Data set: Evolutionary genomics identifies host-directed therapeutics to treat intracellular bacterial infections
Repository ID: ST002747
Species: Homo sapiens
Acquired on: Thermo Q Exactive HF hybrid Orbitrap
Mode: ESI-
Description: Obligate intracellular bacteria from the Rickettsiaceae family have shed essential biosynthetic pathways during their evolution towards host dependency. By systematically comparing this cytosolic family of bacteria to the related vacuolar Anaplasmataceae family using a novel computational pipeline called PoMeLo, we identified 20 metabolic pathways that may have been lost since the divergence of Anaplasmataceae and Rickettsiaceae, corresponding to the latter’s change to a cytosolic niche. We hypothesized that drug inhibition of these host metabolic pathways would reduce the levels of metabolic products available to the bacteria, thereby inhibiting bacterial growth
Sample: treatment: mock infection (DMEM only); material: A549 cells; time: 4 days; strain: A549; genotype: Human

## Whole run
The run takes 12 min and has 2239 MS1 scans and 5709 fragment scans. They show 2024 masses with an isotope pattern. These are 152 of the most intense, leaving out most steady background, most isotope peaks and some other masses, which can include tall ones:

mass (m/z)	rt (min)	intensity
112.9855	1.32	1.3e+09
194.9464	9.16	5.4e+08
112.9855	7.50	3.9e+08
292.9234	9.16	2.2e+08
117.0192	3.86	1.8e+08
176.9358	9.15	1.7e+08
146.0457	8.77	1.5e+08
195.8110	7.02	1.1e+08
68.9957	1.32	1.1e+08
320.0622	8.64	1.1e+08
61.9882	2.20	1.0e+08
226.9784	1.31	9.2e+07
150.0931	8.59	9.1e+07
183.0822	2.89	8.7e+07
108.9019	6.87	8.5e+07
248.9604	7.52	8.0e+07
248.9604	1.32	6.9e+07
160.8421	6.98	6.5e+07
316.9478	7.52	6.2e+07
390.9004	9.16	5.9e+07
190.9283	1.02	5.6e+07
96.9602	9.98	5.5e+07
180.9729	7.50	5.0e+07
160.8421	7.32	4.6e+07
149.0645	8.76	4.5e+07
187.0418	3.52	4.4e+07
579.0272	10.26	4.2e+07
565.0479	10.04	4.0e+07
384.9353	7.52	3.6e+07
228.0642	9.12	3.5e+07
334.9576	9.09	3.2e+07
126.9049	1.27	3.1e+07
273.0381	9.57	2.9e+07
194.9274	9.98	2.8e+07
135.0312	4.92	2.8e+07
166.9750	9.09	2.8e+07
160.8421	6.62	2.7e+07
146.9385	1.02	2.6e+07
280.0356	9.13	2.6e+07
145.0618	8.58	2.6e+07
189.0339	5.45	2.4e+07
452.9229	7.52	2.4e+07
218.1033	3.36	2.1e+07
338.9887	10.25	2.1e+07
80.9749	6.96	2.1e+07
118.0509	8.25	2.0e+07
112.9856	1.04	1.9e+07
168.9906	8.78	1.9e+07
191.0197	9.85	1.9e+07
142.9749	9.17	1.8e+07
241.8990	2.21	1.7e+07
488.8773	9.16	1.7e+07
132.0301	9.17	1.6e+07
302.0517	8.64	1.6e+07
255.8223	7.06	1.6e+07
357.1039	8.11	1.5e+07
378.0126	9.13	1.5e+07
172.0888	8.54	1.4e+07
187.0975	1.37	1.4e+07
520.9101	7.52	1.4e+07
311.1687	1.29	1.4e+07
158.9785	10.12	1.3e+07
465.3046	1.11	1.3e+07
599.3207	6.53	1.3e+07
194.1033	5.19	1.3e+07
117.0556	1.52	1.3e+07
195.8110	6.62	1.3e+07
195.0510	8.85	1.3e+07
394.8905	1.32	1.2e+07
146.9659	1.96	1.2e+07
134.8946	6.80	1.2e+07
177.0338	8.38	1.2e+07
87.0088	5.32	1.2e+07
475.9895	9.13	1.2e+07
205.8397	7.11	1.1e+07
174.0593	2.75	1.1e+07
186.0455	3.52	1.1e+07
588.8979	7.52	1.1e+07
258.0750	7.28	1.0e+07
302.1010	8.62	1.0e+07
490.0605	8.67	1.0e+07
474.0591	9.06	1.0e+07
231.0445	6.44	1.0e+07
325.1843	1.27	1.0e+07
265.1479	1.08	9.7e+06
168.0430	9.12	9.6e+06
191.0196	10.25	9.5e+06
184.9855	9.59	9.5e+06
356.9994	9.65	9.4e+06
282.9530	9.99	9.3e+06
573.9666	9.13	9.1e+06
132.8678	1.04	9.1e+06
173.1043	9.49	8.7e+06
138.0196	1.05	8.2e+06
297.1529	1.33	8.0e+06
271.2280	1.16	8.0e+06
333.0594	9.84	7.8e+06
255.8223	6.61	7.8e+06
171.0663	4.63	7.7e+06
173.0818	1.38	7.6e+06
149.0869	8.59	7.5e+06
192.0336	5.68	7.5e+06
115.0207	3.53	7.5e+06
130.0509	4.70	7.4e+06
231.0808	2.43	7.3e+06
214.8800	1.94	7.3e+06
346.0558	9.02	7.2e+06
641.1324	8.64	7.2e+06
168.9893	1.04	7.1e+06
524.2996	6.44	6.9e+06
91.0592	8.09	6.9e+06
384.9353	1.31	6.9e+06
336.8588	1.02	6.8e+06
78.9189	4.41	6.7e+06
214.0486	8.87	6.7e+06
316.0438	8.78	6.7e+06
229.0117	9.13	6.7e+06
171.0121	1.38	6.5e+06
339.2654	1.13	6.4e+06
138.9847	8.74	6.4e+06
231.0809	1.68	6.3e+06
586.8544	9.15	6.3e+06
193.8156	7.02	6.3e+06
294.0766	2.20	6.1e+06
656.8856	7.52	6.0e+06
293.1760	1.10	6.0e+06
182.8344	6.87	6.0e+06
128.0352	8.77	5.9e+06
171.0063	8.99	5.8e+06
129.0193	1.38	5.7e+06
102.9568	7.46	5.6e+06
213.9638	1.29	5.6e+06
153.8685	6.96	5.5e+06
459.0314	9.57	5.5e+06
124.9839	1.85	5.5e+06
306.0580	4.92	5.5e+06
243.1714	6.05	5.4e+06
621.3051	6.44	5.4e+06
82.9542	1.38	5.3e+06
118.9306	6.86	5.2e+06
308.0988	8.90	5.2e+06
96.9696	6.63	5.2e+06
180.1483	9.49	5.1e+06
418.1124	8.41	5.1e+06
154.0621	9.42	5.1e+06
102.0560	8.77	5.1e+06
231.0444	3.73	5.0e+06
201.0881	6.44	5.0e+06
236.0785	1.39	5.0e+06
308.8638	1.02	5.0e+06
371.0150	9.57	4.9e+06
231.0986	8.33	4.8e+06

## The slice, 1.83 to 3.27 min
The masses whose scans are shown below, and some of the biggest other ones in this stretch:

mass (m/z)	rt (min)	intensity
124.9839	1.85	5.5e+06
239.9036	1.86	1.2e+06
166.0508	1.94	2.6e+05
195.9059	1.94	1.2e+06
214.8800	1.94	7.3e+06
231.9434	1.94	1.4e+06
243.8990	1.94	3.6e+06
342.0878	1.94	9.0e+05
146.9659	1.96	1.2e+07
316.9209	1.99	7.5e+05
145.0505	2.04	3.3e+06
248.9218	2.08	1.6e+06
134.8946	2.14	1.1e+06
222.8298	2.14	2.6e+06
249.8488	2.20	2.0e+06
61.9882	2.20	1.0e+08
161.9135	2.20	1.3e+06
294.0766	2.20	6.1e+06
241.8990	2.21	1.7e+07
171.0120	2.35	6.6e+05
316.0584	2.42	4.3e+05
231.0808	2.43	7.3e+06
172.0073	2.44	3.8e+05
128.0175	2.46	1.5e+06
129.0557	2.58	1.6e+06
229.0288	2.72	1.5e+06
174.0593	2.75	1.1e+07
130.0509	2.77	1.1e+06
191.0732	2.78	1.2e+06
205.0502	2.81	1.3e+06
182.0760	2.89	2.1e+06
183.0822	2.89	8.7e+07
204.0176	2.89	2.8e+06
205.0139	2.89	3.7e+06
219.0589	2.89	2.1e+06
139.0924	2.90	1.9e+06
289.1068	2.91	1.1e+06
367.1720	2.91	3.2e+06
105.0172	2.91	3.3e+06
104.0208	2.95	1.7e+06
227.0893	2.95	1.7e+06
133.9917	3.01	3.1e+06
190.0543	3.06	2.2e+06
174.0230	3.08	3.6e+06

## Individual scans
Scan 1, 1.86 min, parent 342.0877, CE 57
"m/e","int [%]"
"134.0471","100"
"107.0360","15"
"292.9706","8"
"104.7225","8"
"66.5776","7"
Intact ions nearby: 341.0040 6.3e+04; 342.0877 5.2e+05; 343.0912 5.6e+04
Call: Ion formula probably C12H16N5O5S-.
Peaks: m/z 107.0360 C4H3N4-; m/z 134.0471 C5H4N5-

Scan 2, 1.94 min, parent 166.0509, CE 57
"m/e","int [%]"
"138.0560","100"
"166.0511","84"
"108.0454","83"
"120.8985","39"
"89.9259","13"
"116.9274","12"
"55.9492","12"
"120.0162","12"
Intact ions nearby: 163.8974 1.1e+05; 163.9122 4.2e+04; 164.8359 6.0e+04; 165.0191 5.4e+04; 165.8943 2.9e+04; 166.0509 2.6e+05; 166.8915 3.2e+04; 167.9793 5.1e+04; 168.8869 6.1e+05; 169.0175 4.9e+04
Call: Likely Pyridoxal, Cc1ncc(CO)c(C=O)c1O (C8H9NO3, [M-H]-). Likely class: Pyridines and derivatives.
Structure candidates for C8H9NO3 [M-H]-, most likely first: Pyridoxal, Cc1ncc(CO)c(C=O)c1O 0.79; 3-hydroxy-5-(hydroxymethyl)-4-methylpyridine-2-carbaldehyde, Cc1c(CO)cnc(C=O)c1O 0.04; something else 0.17
Peaks: m/z 108.0454 C6H6NO- (C2H2O2 lost); m/z 138.0560 C7H8NO2- (CO lost); m/z 166.0511 precursor

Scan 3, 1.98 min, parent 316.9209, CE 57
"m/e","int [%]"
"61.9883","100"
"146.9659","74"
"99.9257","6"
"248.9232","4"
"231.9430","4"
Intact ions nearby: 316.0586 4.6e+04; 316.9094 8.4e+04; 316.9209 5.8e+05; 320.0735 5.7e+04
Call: Likely salt cluster ion: N4O12Na3-.

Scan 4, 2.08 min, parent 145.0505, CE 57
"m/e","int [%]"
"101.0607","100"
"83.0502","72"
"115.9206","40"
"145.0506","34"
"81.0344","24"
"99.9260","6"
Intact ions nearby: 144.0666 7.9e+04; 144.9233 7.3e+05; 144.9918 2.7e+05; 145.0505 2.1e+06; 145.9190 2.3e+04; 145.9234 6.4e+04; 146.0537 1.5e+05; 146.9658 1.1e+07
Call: Ion formula C6H9O4-; adduct and structure open. Likely class: Fatty Acyls.
Peaks: m/z 81.0344 C5H5O- (CH2O2 + H2O lost); m/z 83.0502 C5H7O- (CH2O3 lost); m/z 101.0607 C5H9O2- (CO2 lost); m/z 145.0506 precursor

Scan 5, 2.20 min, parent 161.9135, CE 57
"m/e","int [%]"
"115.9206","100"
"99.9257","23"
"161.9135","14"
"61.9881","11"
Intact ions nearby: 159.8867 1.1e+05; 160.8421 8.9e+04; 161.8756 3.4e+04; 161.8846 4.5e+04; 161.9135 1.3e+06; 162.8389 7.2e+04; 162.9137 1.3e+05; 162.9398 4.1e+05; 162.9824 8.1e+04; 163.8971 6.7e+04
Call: Likely inorganic or metal-containing ion.

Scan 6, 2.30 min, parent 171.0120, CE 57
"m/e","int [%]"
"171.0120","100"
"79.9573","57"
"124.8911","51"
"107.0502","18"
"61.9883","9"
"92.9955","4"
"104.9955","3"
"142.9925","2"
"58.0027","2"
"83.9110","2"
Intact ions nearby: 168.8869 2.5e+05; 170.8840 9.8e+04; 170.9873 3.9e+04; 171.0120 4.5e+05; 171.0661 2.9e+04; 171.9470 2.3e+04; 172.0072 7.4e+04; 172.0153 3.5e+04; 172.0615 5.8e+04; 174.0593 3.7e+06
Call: Ion formula C7H7O3S-; adduct and structure open. Likely class: Benzene and substituted derivatives.
Peaks: m/z 107.0502 C7H7O- (O2S lost); m/z 171.0120 precursor

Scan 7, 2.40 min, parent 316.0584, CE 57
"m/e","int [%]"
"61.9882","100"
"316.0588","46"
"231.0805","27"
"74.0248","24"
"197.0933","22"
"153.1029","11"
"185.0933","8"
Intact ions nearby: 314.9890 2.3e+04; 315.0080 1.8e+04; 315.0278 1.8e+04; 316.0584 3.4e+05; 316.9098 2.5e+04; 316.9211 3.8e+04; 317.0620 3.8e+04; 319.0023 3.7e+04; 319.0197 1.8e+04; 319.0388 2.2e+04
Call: Ion formula C9H15N3NaO6S-; adduct and structure open. This ion alone may not settle the call.
Peaks: m/z 74.0248 C2H4NO2-; m/z 153.1029 C8H13N2O-; m/z 185.0933 C8H13N2O3-; m/z 316.0588 precursor

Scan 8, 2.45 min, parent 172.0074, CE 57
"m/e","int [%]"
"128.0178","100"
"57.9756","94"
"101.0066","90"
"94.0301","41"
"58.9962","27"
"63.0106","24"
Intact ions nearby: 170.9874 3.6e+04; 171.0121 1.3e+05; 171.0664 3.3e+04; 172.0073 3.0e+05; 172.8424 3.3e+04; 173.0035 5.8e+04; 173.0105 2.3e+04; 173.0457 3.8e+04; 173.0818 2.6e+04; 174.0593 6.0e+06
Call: Ion formula C6H6NO3S-; adduct and structure open.
Peaks: m/z 57.9756 CNS-; m/z 58.9962 C2H3S-; m/z 63.0106 C4HN-•; m/z 94.0301 C5H4NO- (CH2O2S lost); m/z 101.0066 C4H5OS- (C2HNO2 lost); m/z 128.0178 C5H6NOS- (CO2 lost)

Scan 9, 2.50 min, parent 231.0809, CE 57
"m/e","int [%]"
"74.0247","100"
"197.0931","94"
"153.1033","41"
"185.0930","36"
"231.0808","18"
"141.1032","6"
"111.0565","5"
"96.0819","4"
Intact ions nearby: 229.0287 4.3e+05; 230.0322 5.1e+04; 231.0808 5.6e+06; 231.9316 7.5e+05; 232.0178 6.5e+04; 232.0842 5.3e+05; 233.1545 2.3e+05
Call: Ion formula C9H15N2O3S-; adduct and structure open. Likely class: Carboxylic acids and derivatives.
Peaks: m/z 74.0247 C2H4NO2-; m/z 96.0819 C6H10N-; m/z 111.0565 C5H7N2O-; m/z 141.1032 C7H13N2O- (C2H2O2S lost); m/z 153.1033 C8H13N2O- (CH2O2S lost); m/z 185.0930 C8H13N2O3- (CH2S lost); m/z 197.0931 C9H13N2O3- (H2S lost); m/z 231.0808 precursor

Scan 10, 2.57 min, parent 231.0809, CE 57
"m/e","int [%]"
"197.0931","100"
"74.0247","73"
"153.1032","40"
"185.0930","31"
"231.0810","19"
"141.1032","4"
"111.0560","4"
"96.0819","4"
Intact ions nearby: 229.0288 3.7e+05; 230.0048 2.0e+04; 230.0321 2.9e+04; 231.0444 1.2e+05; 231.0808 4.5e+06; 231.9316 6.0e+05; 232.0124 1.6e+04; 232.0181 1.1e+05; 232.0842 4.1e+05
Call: Ion formula C9H15N2O3S-; adduct and structure open. Likely class: Carboxylic acids and derivatives.
Peaks: m/z 74.0247 C2H4NO2-; m/z 141.1032 C7H13N2O- (C2H2O2S lost); m/z 153.1032 C8H13N2O- (CH2O2S lost); m/z 185.0930 C8H13N2O3- (CH2S lost); m/z 197.0931 C9H13N2O3- (H2S lost); m/z 231.0810 precursor

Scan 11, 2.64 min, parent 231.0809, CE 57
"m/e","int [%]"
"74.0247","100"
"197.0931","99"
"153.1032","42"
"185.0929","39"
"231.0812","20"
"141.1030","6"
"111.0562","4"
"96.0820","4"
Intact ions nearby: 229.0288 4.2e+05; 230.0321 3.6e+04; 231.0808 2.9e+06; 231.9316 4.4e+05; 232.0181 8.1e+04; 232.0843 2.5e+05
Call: Ion formula C9H15N2O3S-; adduct and structure open. Likely class: Carboxylic acids and derivatives.
Peaks: m/z 74.0247 C2H4NO2-; m/z 96.0820 C6H10N-; m/z 111.0562 C5H7N2O-; m/z 141.1030 C7H13N2O- (C2H2O2S lost); m/z 153.1032 C8H13N2O- (CH2O2S lost); m/z 185.0929 C8H13N2O3- (CH2S lost); m/z 197.0931 C9H13N2O3- (H2S lost); m/z 231.0812 precursor

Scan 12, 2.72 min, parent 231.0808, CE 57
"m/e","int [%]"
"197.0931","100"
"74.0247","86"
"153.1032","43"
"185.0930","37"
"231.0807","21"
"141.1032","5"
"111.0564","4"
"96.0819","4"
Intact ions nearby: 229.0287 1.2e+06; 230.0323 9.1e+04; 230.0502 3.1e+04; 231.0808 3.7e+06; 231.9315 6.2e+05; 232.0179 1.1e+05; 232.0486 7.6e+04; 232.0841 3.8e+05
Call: Ion formula C9H15N2O3S-; adduct and structure open. Likely class: Carboxylic acids and derivatives.
Peaks: m/z 74.0247 C2H4NO2-; m/z 141.1032 C7H13N2O- (C2H2O2S lost); m/z 153.1032 C8H13N2O- (CH2O2S lost); m/z 185.0930 C8H13N2O3- (CH2S lost); m/z 197.0931 C9H13N2O3- (H2S lost); m/z 231.0807 precursor

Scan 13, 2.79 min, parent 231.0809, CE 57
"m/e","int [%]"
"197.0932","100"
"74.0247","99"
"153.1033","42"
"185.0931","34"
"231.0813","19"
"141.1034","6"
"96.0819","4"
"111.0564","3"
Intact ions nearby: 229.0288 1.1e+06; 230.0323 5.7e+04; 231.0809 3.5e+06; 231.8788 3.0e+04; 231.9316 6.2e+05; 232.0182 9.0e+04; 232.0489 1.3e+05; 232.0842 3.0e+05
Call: Ion formula C9H15N2O3S-; adduct and structure open. Likely class: Carboxylic acids and derivatives.
Peaks: m/z 74.0247 C2H4NO2-; m/z 141.1034 C7H13N2O- (C2H2O2S lost); m/z 153.1033 C8H13N2O- (CH2O2S lost); m/z 185.0931 C8H13N2O3- (CH2S lost); m/z 197.0932 C9H13N2O3- (H2S lost); m/z 231.0813 precursor

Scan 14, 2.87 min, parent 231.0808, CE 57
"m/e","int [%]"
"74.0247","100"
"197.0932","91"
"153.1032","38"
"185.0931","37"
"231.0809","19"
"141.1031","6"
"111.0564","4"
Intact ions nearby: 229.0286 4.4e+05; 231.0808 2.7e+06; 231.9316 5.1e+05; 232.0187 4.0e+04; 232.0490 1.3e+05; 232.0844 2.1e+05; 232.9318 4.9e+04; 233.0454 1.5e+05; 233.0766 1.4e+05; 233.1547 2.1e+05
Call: Ion formula C9H15N2O3S-; adduct and structure open. Likely class: Carboxylic acids and derivatives.
Peaks: m/z 74.0247 C2H4NO2-; m/z 141.1031 C7H13N2O- (C2H2O2S lost); m/z 153.1032 C8H13N2O- (CH2O2S lost); m/z 185.0931 C8H13N2O3- (CH2S lost); m/z 197.0932 C9H13N2O3- (H2S lost); m/z 231.0809 precursor

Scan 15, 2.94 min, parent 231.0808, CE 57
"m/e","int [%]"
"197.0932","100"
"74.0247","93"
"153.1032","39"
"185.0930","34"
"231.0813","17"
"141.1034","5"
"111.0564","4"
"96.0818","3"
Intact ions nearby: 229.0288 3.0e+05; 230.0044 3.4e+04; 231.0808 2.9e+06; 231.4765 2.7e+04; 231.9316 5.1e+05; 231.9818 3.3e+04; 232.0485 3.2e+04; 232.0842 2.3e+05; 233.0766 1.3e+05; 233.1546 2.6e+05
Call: Ion formula C9H15N2O3S-; adduct and structure open. Likely class: Carboxylic acids and derivatives.
Peaks: m/z 74.0247 C2H4NO2-; m/z 141.1034 C7H13N2O- (C2H2O2S lost); m/z 153.1032 C8H13N2O- (CH2O2S lost); m/z 185.0930 C8H13N2O3- (CH2S lost); m/z 197.0932 C9H13N2O3- (H2S lost); m/z 231.0813 precursor

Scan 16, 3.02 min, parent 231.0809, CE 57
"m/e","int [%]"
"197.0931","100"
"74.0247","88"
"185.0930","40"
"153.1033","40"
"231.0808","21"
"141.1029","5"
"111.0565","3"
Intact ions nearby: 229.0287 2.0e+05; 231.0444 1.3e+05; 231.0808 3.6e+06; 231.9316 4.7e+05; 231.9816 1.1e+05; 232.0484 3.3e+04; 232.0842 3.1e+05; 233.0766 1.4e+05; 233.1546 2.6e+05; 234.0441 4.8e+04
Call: Ion formula C9H15N2O3S-; adduct and structure open. Likely class: Carboxylic acids and derivatives.
Peaks: m/z 74.0247 C2H4NO2-; m/z 141.1029 C7H13N2O- (C2H2O2S lost); m/z 153.1033 C8H13N2O- (CH2O2S lost); m/z 185.0930 C8H13N2O3- (CH2S lost); m/z 197.0931 C9H13N2O3- (H2S lost); m/z 231.0808 precursor

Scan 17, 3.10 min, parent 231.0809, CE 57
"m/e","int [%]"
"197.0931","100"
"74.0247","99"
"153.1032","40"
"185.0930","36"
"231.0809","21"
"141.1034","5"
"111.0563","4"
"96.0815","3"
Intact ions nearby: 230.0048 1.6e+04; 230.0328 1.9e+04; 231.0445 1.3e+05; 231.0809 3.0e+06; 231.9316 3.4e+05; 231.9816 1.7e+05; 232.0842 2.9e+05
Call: Ion formula C9H15N2O3S-; adduct and structure open. Likely class: Carboxylic acids and derivatives.
Peaks: m/z 74.0247 C2H4NO2-; m/z 141.1034 C7H13N2O- (C2H2O2S lost); m/z 153.1032 C8H13N2O- (CH2O2S lost); m/z 185.0930 C8H13N2O3- (CH2S lost); m/z 197.0931 C9H13N2O3- (H2S lost); m/z 231.0809 precursor

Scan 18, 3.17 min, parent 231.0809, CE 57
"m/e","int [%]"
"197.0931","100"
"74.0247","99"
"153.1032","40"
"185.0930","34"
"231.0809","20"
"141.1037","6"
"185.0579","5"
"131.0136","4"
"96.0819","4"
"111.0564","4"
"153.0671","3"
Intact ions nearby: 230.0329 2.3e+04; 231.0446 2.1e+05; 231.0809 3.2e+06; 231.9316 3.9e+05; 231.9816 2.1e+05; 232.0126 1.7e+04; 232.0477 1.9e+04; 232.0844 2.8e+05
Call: Ion formula C9H15N2O3S-; adduct and structure open. Likely class: Carboxylic acids and derivatives.
Peaks: m/z 74.0247 C2H4NO2-; m/z 141.1037 C7H13N2O- (C2H2O2S lost); m/z 153.1032 C8H13N2O- (CH2O2S lost); m/z 185.0930 C8H13N2O3- (CH2S lost); m/z 197.0931 C9H13N2O3- (H2S lost); m/z 231.0809 precursor

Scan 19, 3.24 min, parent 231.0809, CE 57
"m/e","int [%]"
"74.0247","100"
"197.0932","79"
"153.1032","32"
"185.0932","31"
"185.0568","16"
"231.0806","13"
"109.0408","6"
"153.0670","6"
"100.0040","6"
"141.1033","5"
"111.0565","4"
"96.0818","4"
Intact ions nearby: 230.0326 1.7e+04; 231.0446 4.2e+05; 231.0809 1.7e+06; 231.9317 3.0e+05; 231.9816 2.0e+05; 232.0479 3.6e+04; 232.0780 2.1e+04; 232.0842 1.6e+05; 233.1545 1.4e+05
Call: Ion formula C9H15N2O3S-; adduct and structure open. Likely class: Carboxylic acids and derivatives.
Peaks: m/z 74.0247 C2H4NO2-; m/z 100.0040 C3H2NO3-; m/z 109.0408 C5H5N2O-; m/z 111.0565 C5H7N2O-; m/z 141.1033 C7H13N2O- (C2H2O2S lost); m/z 153.0670 C7H9N2O2- (C2H6OS lost); m/z 153.1032 C8H13N2O- (CH2O2S lost); m/z 185.0932 C8H13N2O3- (CH2S lost); m/z 197.0932 C9H13N2O3- (H2S lost); m/z 231.0806 precursor

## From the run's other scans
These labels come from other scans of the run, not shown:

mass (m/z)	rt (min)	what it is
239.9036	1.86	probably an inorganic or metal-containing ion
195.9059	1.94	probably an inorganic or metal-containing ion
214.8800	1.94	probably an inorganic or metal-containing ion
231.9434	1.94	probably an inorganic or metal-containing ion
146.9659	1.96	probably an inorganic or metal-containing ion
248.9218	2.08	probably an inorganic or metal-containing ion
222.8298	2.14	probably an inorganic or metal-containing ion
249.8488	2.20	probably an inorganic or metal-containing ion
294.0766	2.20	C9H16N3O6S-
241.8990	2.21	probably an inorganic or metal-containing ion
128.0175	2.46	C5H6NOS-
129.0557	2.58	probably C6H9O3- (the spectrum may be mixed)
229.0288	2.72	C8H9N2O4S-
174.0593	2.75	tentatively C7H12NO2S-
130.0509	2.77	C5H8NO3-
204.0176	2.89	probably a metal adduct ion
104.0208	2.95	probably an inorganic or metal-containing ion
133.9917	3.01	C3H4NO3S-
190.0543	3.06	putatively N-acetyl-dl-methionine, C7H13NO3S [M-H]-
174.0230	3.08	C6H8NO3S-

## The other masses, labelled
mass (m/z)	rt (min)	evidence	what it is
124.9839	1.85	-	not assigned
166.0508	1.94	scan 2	likely Pyridoxal, C8H9NO3 [M-H]-
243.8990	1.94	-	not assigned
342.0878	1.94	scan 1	tentatively C12H16N5O5S-
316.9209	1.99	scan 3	probably a salt cluster ion
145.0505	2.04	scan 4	C6H9O4-
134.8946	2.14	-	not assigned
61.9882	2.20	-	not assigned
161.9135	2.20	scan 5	probably an inorganic or metal-containing ion
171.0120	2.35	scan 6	C7H7O3S-
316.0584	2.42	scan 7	probably C9H15N3NaO6S-
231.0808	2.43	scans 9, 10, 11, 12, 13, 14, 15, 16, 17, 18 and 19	C9H15N2O3S-
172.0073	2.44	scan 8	C6H6NO3S-
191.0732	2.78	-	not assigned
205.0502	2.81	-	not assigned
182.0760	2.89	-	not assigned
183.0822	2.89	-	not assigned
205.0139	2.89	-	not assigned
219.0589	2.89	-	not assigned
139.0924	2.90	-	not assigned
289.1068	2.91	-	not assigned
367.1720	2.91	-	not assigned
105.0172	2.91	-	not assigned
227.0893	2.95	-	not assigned